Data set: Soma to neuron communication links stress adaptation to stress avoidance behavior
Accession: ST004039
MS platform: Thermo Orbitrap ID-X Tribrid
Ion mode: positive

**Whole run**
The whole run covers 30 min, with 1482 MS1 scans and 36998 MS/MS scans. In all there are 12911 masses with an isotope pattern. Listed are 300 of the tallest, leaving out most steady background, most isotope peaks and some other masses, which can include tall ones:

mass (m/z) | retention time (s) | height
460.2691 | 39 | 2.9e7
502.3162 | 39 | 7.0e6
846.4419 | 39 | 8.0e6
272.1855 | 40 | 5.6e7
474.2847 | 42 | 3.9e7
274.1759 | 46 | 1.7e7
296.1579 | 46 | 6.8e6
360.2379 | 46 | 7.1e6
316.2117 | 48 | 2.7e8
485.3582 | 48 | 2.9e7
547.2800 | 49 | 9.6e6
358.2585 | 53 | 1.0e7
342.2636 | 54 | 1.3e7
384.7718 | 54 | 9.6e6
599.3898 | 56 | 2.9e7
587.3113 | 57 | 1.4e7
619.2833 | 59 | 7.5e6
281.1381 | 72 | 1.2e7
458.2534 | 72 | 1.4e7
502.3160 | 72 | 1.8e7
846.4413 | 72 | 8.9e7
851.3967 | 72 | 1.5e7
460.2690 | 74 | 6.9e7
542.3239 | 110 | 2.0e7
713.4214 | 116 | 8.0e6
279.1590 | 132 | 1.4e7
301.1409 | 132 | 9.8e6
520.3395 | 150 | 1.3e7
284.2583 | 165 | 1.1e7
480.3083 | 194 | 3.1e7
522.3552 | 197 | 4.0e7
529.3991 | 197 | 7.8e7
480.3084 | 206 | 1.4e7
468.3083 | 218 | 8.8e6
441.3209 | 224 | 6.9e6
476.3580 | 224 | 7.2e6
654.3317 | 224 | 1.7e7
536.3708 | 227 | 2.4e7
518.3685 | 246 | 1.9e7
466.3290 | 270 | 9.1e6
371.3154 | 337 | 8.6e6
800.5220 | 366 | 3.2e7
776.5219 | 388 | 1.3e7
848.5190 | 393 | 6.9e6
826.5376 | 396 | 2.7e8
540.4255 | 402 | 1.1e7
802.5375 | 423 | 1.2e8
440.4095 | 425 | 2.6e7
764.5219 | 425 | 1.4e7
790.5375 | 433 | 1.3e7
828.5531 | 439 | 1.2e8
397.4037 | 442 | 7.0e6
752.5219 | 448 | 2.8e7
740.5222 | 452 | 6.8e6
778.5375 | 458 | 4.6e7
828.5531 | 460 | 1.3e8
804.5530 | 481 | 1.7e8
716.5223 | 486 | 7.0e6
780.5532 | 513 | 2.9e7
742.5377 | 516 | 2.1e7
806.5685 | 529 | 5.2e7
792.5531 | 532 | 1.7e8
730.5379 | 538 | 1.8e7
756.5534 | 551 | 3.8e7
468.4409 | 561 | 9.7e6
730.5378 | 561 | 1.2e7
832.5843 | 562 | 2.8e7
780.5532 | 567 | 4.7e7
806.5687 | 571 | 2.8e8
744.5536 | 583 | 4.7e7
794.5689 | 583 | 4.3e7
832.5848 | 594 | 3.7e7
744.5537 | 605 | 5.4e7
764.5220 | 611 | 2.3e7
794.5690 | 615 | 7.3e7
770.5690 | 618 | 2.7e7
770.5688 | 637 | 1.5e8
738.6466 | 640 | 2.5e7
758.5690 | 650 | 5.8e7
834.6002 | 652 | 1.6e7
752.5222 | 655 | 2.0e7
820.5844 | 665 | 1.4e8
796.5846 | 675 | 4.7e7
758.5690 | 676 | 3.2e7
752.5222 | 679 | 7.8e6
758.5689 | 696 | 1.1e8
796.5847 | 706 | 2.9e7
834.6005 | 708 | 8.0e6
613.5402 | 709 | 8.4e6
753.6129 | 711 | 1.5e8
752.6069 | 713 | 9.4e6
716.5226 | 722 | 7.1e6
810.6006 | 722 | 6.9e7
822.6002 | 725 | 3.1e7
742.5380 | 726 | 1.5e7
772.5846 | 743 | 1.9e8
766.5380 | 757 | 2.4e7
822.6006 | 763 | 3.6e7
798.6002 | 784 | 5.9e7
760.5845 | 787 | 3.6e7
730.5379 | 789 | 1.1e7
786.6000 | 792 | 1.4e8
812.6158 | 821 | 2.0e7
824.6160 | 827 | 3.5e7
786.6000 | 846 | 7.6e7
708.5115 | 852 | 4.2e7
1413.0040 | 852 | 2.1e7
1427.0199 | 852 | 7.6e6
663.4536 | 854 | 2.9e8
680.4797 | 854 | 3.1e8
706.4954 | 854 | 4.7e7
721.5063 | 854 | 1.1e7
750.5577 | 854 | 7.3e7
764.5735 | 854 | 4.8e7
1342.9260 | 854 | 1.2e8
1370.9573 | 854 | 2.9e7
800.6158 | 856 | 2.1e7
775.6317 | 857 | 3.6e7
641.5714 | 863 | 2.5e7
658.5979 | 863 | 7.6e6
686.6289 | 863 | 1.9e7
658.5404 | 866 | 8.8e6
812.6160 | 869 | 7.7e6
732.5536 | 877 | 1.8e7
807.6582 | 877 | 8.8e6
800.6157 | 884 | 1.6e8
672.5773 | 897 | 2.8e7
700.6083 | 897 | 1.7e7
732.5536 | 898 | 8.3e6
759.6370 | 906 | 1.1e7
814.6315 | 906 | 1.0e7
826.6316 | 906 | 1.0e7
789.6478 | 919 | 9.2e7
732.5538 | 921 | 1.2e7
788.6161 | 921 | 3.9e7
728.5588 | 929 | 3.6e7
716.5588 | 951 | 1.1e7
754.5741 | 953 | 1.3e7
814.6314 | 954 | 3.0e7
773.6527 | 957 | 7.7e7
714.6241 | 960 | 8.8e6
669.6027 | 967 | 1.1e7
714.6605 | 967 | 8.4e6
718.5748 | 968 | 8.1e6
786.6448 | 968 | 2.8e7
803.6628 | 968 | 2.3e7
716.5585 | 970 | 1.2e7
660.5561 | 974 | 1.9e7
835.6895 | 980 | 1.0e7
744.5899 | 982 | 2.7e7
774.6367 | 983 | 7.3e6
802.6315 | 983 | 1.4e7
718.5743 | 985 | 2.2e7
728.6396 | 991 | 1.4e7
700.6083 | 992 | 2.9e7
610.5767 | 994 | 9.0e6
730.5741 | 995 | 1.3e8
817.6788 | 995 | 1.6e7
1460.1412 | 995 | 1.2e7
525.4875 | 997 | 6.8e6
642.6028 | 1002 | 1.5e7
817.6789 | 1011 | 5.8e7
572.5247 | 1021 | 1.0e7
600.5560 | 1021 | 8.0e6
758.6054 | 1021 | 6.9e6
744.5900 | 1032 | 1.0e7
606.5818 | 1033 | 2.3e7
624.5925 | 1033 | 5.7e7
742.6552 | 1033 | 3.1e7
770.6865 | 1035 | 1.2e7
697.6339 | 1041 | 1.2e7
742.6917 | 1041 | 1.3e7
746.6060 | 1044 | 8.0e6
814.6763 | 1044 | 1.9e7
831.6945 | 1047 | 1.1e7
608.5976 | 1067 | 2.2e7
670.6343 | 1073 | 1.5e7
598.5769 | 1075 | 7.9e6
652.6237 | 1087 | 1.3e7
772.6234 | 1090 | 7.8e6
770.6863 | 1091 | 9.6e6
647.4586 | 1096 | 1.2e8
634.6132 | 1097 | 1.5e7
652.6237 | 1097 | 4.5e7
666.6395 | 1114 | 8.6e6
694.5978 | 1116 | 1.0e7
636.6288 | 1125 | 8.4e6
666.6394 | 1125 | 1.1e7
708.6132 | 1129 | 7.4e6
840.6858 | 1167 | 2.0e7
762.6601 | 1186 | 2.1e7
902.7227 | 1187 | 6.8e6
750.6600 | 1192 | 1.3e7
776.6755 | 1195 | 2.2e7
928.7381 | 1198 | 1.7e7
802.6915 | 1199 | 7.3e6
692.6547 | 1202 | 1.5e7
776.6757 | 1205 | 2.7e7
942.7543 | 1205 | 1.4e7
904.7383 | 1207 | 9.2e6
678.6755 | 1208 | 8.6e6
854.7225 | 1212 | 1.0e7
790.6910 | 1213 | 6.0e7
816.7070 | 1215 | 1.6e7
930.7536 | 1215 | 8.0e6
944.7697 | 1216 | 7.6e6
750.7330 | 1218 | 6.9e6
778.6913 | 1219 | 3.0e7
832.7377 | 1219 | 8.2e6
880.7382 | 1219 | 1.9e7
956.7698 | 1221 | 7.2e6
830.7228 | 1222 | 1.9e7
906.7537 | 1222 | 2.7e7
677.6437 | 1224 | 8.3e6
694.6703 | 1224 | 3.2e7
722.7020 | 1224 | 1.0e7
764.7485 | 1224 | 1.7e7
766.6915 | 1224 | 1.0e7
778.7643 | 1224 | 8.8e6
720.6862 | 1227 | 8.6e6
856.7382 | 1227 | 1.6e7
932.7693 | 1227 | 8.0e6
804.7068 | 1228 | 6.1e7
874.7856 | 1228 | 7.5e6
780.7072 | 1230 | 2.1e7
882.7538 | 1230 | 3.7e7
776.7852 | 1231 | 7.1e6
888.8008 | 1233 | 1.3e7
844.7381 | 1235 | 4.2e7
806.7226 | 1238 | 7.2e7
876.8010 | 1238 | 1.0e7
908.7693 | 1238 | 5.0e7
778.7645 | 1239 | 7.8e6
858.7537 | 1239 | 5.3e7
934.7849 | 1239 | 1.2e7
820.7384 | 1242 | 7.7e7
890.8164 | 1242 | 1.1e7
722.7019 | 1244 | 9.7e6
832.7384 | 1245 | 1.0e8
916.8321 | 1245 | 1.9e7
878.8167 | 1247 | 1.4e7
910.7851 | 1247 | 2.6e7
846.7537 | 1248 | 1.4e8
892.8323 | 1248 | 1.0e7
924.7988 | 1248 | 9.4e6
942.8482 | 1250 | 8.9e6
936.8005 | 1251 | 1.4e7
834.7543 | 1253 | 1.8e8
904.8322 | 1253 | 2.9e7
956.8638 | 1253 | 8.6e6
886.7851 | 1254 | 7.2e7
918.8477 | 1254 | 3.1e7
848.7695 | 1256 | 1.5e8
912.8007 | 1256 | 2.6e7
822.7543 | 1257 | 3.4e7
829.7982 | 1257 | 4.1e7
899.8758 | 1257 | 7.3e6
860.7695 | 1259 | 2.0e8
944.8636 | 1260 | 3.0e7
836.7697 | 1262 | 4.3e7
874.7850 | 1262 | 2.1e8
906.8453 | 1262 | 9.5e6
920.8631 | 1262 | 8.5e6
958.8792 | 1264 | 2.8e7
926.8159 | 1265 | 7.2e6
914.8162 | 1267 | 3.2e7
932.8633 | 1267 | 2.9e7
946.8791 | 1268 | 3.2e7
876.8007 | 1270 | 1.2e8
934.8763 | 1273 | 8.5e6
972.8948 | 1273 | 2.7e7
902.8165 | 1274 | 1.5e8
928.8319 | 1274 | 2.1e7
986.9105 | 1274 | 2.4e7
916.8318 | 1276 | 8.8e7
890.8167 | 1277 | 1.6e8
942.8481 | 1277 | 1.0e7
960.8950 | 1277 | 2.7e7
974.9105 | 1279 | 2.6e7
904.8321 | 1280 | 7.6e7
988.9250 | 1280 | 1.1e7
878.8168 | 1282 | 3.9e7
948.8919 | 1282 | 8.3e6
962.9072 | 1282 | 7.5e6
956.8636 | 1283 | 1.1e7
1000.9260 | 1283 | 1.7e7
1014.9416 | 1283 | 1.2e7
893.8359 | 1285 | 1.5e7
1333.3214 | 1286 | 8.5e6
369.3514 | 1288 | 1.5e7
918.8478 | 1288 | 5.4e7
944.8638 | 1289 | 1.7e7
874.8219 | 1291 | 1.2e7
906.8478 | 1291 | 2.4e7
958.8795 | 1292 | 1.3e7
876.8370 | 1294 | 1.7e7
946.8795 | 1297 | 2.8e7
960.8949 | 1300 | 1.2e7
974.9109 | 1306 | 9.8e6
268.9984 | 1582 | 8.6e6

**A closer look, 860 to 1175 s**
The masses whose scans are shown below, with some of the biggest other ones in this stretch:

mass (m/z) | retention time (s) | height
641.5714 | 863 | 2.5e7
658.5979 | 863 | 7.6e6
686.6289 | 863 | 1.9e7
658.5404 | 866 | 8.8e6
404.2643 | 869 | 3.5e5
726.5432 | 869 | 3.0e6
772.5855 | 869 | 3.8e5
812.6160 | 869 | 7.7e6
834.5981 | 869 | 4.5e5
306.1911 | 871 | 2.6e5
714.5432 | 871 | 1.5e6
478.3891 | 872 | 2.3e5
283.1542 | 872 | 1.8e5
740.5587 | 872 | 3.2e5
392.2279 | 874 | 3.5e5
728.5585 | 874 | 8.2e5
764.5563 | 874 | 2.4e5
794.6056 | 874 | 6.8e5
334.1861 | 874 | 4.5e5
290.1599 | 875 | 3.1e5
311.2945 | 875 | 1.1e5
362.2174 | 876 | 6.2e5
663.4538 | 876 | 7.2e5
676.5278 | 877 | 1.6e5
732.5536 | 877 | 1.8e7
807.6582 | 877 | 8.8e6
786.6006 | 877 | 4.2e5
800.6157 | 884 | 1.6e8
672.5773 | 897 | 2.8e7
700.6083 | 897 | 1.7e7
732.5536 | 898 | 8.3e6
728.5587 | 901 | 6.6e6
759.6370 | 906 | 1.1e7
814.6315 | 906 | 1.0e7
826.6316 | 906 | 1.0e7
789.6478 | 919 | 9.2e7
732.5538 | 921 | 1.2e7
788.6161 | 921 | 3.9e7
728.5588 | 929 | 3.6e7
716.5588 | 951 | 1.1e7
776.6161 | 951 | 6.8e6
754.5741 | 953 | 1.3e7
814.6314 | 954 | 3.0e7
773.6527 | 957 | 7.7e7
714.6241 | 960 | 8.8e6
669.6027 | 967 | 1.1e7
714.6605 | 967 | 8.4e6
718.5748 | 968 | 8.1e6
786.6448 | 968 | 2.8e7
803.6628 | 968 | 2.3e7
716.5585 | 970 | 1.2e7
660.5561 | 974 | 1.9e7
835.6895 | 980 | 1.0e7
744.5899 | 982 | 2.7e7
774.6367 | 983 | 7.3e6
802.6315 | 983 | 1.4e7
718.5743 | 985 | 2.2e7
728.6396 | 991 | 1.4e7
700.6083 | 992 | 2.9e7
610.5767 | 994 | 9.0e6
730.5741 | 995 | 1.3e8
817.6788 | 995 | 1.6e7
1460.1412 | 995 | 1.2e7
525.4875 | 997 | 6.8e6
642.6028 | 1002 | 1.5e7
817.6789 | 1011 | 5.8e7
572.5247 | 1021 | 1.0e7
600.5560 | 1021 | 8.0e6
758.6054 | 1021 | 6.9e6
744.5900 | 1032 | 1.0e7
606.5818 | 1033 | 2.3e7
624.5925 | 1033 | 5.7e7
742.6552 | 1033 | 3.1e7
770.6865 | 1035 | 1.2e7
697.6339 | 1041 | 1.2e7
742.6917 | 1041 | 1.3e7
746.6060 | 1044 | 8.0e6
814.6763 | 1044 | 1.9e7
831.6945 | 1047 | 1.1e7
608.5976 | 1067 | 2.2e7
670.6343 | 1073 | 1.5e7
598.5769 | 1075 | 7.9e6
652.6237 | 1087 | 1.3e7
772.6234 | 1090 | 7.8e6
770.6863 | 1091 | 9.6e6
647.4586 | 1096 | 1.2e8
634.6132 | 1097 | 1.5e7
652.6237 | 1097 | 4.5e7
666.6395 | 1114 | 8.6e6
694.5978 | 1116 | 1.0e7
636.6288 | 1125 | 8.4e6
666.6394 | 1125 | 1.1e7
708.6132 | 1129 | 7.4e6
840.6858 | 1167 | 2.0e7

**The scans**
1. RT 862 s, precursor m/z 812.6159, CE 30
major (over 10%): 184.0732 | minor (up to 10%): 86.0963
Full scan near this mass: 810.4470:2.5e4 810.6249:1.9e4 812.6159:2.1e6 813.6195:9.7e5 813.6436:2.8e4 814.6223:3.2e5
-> [M+H]+ of PC 38:3, C46H86NO8P.
Assigned peaks: 184.0732 C5H15NO4P+

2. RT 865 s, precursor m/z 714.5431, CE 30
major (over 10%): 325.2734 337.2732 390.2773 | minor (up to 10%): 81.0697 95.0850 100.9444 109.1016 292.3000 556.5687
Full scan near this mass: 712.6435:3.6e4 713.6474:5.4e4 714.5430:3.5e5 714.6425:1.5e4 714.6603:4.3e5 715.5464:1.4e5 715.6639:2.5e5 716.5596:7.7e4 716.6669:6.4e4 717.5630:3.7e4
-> Ion formula C40H77NO7P+; adduct and structure open. Class: Glycerophospholipids.
Assigned peaks: 81.0697 C6H9+; 95.0850 C7H11+; 109.1016 C8H13+; 292.3000 C20H38N+; 325.2734 C20H37O3+; 337.2732 C21H37O3+; 390.2773 C27H36NO+

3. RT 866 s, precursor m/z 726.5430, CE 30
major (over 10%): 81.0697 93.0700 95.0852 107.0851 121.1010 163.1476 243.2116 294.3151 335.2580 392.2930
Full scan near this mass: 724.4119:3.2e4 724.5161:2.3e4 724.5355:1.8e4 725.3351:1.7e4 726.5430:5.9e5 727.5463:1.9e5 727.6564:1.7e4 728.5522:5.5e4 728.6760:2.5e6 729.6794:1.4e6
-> Ion formula C41H77NO7P+; adduct and structure open. Class: Glycerophospholipids.
Assigned peaks: 81.0697 C6H9+; 93.0700 C7H9+; 95.0852 C7H11+; 107.0851 C8H11+; 121.1010 C9H13+; 163.1476 C12H19+; 294.3151 C20H40N+; 335.2580 C21H35O3+; 392.2930 C27H38NO+

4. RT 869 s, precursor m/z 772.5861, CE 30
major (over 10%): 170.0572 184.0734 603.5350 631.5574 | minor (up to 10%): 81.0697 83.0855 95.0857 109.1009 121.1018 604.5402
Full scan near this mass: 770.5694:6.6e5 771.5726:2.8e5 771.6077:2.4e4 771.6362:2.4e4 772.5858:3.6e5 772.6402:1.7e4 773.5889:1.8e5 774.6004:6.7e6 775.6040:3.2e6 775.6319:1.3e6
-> Ion formula C43H83NO8P+; adduct and structure open. Class: Glycerophospholipids.
Assigned peaks: 81.0697 C6H9+; 83.0855 C6H11+; 95.0857 C7H11+; 109.1009 C8H13+; 121.1018 C9H13+; 170.0572 C4H13NO4P+; 184.0734 C5H15NO4P+; 603.5350 C39H71O4+

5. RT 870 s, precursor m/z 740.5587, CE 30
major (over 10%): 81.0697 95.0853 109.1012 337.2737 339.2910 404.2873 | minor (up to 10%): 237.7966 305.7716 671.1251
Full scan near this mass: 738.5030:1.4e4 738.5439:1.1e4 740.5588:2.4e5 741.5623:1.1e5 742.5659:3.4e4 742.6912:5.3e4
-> Ion formula C42H79NO7P+; adduct and structure open. Class: Glycerophospholipids.
Assigned peaks: 81.0697 C6H9+; 95.0853 C7H11+; 109.1012 C8H13+; 337.2737 C21H37O3+; 339.2910 C24H37N+•

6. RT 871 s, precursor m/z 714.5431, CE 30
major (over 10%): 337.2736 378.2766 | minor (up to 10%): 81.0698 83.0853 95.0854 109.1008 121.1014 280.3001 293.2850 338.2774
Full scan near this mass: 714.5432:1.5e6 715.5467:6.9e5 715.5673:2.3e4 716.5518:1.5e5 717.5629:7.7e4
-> Ion formula C40H77NO7P+; adduct and structure open. Class: Glycerophospholipids.
Assigned peaks: 81.0698 C6H9+; 83.0853 C6H11+; 95.0854 C7H11+; 109.1008 C8H13+; 280.3001 C19H38N+; 337.2736 C21H37O3+; 378.2766 C19H41NO4P+

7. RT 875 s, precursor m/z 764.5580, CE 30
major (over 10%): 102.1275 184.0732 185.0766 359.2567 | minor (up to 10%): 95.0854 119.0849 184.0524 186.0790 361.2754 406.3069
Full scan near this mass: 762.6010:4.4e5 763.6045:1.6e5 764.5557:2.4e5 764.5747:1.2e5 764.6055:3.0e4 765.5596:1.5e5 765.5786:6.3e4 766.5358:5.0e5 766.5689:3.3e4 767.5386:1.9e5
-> ether phosphatidylcholine; PC O-36:6; C44H78NO7P; [M+H]+.
Assigned peaks: 95.0854 C7H11+; 102.1275 C6H16N+; 119.0849 C9H11+; 184.0732 C5H15NO4P+; 359.2567 C23H35O3+; 406.3069 C21H45NO4P+

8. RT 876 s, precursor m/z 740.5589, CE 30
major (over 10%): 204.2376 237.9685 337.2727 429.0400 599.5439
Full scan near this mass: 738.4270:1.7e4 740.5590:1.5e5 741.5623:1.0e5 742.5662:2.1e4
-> Ion formula C42H79NO7P+; adduct and structure open.

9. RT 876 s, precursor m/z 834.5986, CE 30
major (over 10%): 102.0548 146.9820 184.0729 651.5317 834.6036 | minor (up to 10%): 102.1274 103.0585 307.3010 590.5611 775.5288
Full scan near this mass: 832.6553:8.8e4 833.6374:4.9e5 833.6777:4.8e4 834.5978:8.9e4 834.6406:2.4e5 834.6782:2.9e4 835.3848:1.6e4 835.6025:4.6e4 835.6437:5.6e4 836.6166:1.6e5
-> Low-mass fragments fit 102.1274 C6H16N+, 102.0548 C4H8NO2+. Formula: undetermined. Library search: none. The spectrum may be mixed.

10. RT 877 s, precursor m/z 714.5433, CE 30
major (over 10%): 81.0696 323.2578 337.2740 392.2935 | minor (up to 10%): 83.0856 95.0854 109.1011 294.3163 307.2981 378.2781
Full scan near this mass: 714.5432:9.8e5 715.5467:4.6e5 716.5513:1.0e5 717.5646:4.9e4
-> Likely formula C40H76NO7P ([M+H]+, ion C40H77NO7P+). Class: Glycerophospholipids.
Assigned peaks: 81.0696 C6H9+; 83.0856 C6H11+; 95.0854 C7H11+; 109.1011 C8H13+; 307.2981 C21H39O+; 323.2578 C20H35O3+; 337.2740 C21H37O3+; 378.2781 C26H36NO+; 392.2935 C27H38NO+

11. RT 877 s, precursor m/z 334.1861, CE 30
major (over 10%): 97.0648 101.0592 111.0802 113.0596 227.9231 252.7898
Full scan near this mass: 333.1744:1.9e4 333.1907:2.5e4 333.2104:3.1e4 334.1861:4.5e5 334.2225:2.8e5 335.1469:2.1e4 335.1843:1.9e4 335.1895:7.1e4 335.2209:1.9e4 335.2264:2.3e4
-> Likely formula C15H24O7 ([M+NH4]+, ion C15H28NO7+).
Assigned peaks: 97.0648 C6H9O+; 101.0592 C5H9O2+; 111.0802 C7H11O+; 113.0596 C6H9O2+

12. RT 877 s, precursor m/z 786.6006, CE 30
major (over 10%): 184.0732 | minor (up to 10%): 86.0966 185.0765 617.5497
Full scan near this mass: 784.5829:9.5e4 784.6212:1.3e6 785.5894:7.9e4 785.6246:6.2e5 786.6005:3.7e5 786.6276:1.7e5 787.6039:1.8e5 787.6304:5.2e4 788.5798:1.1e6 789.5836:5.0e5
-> phosphatidylcholine; PC 36:2; C44H84NO8P; [M+H]+.
Assigned peaks: 184.0732 C5H15NO4P+

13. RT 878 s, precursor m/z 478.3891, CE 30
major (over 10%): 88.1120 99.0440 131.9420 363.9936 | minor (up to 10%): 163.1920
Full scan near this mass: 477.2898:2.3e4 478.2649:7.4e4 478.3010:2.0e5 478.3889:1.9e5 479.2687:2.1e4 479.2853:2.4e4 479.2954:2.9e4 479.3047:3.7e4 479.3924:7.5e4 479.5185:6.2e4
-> Tentative composition C29H52NO4+. Class: Steroids and steroid derivatives. The spectrum may be mixed.
Assigned peaks: 88.1120 C5H14N+; 99.0440 C5H7O2+

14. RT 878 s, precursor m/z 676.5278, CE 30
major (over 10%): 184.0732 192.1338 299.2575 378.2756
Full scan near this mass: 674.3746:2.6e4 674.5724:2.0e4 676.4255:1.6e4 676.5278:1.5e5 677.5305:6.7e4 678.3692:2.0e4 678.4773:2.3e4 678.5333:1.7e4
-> Ion formula C37H75NO7P+; adduct and structure open.
Assigned peaks: 184.0732 C5H15NO4P+; 299.2575 C18H35O3+; 378.2756 C19H41NO4P+

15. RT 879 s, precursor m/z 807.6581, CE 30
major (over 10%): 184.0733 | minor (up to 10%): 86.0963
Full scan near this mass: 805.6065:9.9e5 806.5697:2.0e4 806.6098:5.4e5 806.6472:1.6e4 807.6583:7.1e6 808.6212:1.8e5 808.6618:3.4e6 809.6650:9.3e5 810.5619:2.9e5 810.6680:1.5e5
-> Ion formula C44H92N2O8P+; adduct and structure open. Class: Glycerophospholipids.
Assigned peaks: 184.0733 C5H15NO4P+

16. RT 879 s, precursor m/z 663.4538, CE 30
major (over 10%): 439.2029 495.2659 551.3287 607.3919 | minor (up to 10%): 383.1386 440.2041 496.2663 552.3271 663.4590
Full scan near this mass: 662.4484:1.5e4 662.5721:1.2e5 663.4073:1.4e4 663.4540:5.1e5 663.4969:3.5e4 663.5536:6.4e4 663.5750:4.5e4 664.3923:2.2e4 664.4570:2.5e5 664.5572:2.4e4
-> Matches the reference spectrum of Tris(2,4-di-tert-butylphenyl)phosphate. Formula C42H63O4P, ion [M+H]+, structure c1(C(C)(C)C)ccc(OP(=O)(Oc2ccc(C(C)(C)C)cc2C(C)(C)C)Oc2ccc(C(C)(C)C)cc2C(C)(C)C)c(C(C)(C)C)c1. Isomers are not excluded.
Assigned peaks: 439.2029 C26H32O4P+; 495.2659 C30H40O4P+; 551.3287 C34H48O4P+; 663.4590 C42H64O4P+ precursor

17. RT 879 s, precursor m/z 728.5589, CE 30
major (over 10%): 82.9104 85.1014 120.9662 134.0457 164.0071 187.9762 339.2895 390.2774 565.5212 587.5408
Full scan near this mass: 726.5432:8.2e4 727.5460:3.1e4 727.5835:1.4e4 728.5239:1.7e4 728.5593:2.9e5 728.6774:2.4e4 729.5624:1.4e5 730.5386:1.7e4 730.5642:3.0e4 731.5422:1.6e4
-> Ion formula C41H79NO7P+; adduct and structure open.

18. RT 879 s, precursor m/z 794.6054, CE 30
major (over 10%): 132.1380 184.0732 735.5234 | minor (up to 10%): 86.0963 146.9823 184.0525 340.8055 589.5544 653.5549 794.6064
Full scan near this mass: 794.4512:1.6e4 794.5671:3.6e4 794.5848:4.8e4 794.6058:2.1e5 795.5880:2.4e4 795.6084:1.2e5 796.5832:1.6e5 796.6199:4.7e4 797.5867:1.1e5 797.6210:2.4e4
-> Likely formula C46H84NO7P ([M+H]+, ion C46H85NO7P+). Class: Glycerophospholipids.
Assigned peaks: 86.0963 C5H12N+; 132.1380 C7H18NO+; 184.0732 C5H15NO4P+; 589.5544 C39H73O3+; 794.6064 C46H85NO7P+ precursor

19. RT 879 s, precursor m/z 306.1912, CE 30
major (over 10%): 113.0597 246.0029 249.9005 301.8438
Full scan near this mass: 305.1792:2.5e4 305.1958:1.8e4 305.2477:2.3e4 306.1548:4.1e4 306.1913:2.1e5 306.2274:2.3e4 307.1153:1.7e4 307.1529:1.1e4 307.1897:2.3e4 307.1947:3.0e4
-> Tentative composition C14H28NO6+. A better scan would help confirm this. Some main peaks are unassigned, so the spectrum may be mixed.

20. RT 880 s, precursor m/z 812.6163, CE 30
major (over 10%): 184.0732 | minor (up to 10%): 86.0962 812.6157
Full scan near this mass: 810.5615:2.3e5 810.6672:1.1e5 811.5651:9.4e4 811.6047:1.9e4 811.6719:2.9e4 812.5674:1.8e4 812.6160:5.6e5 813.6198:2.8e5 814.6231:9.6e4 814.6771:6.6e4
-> Level 3: PC 38:3 | C46H86NO8P | [M+H]+. Only the total of carbons and double bonds is known.
Assigned peaks: 184.0732 C5H15NO4P+; 812.6157 C46H87NO8P+ precursor

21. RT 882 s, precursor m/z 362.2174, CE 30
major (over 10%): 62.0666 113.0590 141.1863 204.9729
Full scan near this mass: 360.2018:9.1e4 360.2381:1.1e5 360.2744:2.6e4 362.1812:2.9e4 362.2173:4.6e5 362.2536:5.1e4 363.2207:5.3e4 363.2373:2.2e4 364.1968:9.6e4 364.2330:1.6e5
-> Tentative composition C17H32NO7+. A better scan would help confirm this. Some main peaks are unassigned, so the spectrum may be mixed.

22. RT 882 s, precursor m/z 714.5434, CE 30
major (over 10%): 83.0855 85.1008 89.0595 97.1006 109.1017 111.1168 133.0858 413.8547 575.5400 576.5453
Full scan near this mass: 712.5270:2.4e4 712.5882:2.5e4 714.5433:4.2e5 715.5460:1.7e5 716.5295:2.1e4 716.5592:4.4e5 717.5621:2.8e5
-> Tentative composition C40H77NO7P+. Another ion of the same compound would help confirm this.
Assigned peaks: 83.0855 C6H11+; 85.1008 C6H13+; 97.1006 C7H13+; 109.1017 C8H13+; 111.1168 C8H15+; 575.5400 C38H71O3+

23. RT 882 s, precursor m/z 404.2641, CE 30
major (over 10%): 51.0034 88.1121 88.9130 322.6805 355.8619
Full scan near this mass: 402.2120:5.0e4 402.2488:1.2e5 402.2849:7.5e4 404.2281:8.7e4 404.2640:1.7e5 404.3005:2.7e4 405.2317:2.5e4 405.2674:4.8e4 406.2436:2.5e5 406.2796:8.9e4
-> Tentative composition C20H38NO7+. A better scan would help confirm this. Some main peaks are unassigned, so the spectrum may be mixed.

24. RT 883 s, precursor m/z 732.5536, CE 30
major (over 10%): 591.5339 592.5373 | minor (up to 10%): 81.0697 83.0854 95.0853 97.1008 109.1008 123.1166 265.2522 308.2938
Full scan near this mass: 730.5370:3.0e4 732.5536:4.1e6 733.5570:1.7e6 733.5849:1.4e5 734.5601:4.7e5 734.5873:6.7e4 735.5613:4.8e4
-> Level 3: PE 35:1 | C40H78NO8P | [M+H]+.
Assigned peaks: 81.0697 C6H9+; 83.0854 C6H11+; 95.0853 C7H11+; 97.1008 C7H13+; 109.1008 C8H13+; 123.1166 C9H15+; 265.2522 C18H33O+; 591.5339 C38H71O4+

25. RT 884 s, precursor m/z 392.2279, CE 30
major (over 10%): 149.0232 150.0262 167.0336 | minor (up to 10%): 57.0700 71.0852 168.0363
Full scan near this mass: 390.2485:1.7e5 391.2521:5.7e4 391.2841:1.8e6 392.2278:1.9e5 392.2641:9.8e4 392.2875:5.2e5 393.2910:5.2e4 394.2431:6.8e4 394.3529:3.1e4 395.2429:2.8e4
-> Tentative composition C18H34NO8+. The call may need more than this one scan. The spectrum may be mixed.
Assigned peaks: 57.0700 C4H9+; 71.0852 C5H11+; 149.0232 C8H5O3+; 167.0336 C8H7O4+

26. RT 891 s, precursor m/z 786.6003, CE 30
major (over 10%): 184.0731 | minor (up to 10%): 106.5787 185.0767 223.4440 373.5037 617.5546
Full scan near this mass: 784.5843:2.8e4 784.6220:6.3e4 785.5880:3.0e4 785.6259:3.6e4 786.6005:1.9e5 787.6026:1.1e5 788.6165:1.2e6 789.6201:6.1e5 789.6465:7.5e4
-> Ion formula C44H85NO8P+; adduct and structure open. Class: Glycerophospholipids.
Assigned peaks: 184.0731 C5H15NO4P+

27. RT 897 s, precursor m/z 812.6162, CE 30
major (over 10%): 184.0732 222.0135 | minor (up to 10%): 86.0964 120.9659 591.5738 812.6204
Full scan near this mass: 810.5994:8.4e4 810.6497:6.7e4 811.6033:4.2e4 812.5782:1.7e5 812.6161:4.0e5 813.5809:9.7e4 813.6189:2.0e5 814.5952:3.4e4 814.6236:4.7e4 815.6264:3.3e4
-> Level 3: PC 38:3 | C46H86NO8P | [M+H]+.
Assigned peaks: 184.0732 C5H15NO4P+; 812.6204 C46H87NO8P+ precursor

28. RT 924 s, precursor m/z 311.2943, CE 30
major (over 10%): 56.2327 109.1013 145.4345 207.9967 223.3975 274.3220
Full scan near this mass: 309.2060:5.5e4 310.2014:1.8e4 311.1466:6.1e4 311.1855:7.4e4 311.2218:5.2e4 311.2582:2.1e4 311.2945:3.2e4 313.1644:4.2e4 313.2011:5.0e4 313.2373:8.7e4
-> Tentative composition C20H39O2+. Possibly formed in the source. Some main peaks are unassigned, so the spectrum may be mixed. The spectrum may be mixed.

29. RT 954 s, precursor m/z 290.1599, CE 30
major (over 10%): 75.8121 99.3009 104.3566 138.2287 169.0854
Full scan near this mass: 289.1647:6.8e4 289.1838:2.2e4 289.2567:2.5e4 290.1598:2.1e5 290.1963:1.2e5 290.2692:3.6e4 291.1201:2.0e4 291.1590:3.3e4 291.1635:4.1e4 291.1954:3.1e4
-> Ion formula C13H24NO6+; adduct and structure open. A better scan would help confirm this. Some main peaks are unassigned, so the spectrum may be mixed.

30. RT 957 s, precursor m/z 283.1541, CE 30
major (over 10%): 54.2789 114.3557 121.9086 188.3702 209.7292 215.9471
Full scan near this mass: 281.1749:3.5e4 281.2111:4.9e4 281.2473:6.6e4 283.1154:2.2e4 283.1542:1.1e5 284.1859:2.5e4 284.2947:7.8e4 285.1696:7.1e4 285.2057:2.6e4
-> Tentative composition C15H23O5+. A better scan would help confirm this. Some main peaks are unassigned, so the spectrum may be mixed.

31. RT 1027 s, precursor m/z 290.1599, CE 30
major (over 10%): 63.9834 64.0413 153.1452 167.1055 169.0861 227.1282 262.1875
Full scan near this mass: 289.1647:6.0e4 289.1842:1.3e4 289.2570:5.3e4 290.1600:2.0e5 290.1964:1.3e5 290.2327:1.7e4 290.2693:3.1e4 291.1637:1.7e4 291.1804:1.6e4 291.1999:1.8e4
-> Ion formula C13H24NO6+; adduct and structure open. A better scan would help confirm this. The spectrum may be mixed.
Structure candidates for C13H23NO6 [M+H]+, most likely first: diethyl 2-[(2S)-4-methyl-1-nitropentan-2-yl]propanedioate, CCOC(=O)C(C(=O)OCC)C(CC(C)C)C[N+](=O)[O-]: 0.15; none of these: 0.85
Assigned peaks: 167.1055 C10H15O2+; 169.0861 C9H13O3+; 227.1282 C12H19O4+ (CH5NO2 lost)

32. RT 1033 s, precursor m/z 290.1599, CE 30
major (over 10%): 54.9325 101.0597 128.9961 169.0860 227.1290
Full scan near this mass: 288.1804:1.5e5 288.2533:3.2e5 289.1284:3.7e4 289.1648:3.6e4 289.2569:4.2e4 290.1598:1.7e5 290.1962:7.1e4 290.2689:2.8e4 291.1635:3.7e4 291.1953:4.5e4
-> Ion formula C13H24NO6+; adduct and structure open. A better scan would help confirm this.
Assigned peaks: 101.0597 C5H9O2+; 169.0860 C9H13O3+

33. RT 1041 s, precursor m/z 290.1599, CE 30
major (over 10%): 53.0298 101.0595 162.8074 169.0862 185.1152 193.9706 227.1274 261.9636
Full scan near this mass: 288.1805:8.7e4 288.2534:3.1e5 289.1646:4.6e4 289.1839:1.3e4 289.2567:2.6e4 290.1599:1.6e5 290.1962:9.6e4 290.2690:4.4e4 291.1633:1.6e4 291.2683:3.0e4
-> Ion formula C13H24NO6+; adduct and structure open. A better scan would help confirm this.
Assigned peaks: 101.0595 C5H9O2+; 169.0862 C9H13O3+; 227.1274 C12H19O4+ (CH5NO2 lost)

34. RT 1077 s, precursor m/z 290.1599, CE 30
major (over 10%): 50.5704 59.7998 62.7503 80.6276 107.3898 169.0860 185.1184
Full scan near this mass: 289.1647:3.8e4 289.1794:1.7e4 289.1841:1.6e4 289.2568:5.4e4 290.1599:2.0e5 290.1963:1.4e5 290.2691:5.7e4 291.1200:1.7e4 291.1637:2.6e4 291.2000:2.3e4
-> Ion formula C13H24NO6+; adduct and structure open. A better scan would help confirm this. The spectrum may be mixed.

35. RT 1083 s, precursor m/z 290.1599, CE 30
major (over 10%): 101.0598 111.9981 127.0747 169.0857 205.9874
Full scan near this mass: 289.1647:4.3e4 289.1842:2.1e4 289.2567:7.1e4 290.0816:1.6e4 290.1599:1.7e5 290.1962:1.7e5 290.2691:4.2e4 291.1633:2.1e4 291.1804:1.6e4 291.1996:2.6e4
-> Tentative composition C13H24NO6+. A better scan would help confirm this. The spectrum may be mixed.
Assigned peaks: 101.0598 C5H9O2+; 127.0747 C7H11O2+; 169.0857 C9H13O3+

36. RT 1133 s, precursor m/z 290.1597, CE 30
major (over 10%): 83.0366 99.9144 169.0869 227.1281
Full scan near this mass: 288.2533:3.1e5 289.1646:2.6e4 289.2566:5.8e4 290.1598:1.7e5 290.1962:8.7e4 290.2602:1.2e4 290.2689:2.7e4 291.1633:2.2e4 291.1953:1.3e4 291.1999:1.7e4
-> Tentative composition C13H24NO6+. A better scan would help confirm this.

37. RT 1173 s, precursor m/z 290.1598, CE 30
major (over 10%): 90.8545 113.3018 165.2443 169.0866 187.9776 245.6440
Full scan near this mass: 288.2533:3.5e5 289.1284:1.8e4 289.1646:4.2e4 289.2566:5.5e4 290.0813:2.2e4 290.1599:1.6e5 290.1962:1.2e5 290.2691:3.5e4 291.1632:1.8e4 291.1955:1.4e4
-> Tentative composition C13H24NO6+. A better scan would help confirm this. Some main peaks are unassigned, so the spectrum may be mixed. The spectrum may be mixed.

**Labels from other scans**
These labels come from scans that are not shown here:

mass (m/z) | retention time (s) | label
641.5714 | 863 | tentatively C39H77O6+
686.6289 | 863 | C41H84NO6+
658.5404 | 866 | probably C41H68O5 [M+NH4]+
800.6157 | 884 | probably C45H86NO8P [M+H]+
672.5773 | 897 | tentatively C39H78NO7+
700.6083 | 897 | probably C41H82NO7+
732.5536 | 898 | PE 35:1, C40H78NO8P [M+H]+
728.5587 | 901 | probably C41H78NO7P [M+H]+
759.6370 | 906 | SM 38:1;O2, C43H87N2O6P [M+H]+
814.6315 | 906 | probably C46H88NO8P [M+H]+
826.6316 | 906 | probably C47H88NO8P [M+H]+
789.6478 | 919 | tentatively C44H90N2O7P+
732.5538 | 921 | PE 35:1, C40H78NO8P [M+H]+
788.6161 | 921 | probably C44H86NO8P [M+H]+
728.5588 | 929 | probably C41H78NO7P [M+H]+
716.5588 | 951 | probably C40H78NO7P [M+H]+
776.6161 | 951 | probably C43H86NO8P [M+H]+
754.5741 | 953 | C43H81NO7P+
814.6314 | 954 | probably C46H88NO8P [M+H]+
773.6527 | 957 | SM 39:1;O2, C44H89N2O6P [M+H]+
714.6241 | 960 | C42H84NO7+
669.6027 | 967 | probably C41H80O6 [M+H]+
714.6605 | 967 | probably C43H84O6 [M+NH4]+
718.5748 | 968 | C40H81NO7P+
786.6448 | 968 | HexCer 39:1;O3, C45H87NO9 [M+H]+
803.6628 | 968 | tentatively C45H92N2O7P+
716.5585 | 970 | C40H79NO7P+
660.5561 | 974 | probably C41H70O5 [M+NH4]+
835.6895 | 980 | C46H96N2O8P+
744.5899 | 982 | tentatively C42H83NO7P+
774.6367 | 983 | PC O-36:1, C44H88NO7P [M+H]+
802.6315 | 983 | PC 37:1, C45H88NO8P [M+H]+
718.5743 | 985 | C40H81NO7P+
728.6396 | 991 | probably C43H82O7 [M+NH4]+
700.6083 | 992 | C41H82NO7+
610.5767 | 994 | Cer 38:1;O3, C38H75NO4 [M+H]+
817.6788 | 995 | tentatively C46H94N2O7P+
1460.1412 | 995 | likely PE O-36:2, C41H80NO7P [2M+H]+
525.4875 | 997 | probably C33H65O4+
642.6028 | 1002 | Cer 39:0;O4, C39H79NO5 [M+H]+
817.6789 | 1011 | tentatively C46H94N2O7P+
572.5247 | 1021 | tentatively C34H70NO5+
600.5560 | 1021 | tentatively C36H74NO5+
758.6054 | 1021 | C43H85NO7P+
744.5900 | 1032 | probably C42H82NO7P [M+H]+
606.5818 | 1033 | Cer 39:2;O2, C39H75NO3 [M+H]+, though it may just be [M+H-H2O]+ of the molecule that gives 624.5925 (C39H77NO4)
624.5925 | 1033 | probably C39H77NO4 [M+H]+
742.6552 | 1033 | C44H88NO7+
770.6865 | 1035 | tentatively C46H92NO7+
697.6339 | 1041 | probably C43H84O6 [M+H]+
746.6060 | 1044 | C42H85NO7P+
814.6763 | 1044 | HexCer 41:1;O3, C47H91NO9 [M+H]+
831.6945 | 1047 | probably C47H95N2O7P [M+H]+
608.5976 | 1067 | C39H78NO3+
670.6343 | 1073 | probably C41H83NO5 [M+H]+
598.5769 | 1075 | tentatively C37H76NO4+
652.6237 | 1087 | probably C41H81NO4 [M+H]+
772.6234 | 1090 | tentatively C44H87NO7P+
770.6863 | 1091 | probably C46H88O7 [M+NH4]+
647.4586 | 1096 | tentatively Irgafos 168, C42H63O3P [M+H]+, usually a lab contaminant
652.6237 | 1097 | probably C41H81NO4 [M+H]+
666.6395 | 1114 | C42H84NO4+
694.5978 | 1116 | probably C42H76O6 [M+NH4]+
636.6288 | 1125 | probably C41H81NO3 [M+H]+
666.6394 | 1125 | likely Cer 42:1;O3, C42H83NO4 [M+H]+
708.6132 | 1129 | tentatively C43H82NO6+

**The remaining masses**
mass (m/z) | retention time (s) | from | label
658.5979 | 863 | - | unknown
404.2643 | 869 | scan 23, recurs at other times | tentatively C20H38NO7+ (the spectrum may be mixed) (perhaps background, or a peak's tail)
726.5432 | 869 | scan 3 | C41H77NO7P+
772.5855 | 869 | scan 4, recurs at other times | C43H83NO8P+ (perhaps background, or a peak's tail)
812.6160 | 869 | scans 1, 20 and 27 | PC 38:3, C46H86NO8P [M+H]+
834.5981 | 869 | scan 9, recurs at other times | unknown (perhaps background, or a peak's tail)
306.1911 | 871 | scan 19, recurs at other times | tentatively C14H28NO6+ (the spectrum may be mixed) (perhaps background, or a peak's tail)
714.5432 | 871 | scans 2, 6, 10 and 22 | probably C40H76NO7P [M+H]+
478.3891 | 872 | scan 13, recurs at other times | tentatively C29H52NO4+ (the spectrum may be mixed) (perhaps background, or a peak's tail)
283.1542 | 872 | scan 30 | tentatively C15H23O5+ (the spectrum may be mixed)
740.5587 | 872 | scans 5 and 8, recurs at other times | C42H79NO7P+ (perhaps background, or a peak's tail)
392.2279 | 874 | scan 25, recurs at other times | tentatively C18H34NO8+ (the spectrum may be mixed) (perhaps background, or a peak's tail)
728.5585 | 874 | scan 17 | probably C41H79NO7P+
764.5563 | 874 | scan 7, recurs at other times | PC O-36:6, C44H78NO7P [M+H]+ (perhaps background, or a peak's tail)
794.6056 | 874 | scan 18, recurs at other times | probably C46H84NO7P [M+H]+ (perhaps background, or a peak's tail)
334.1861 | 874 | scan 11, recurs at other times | probably C15H24O7 [M+NH4]+ (perhaps background, or a peak's tail)
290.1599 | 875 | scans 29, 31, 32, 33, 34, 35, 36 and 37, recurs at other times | probably C13H24NO6+ (the spectrum may be mixed) (perhaps background, or a peak's tail)
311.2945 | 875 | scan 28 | tentatively C20H39O2+ (the spectrum may be mixed)
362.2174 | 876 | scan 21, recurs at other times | tentatively C17H32NO7+ (the spectrum may be mixed) (perhaps background, or a peak's tail)
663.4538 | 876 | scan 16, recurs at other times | putatively Tris(2,4-di-tert-butylphenyl)phosphate, C42H63O4P [M+H]+, usually a lab contaminant (perhaps background, or a peak's tail)
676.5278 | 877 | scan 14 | C37H75NO7P+
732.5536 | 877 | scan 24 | PE 35:1, C40H78NO8P [M+H]+
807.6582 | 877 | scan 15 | C44H92N2O8P+
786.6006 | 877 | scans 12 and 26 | PC 36:2, C44H84NO8P [M+H]+
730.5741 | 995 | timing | probably [M+H]+ of the molecule that gives 1460.1412 (likely PE O-36:2)
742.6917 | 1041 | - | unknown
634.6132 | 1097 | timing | probably [M+H-H2O]+ of the molecule that gives 652.6237 (C41H81NO4)
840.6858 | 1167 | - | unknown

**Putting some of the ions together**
- At 995 s, 2 masses probably come from one molecule, likely PE O-36:2 (C41H80NO7P): 1460.1412 [2M+H]+ and 730.5741 [M+H]+.
- At 1097 s, 2 masses probably come from one molecule, C41H81NO4: 652.6237 [M+H]+ and 634.6132 [M+H-H2O]+.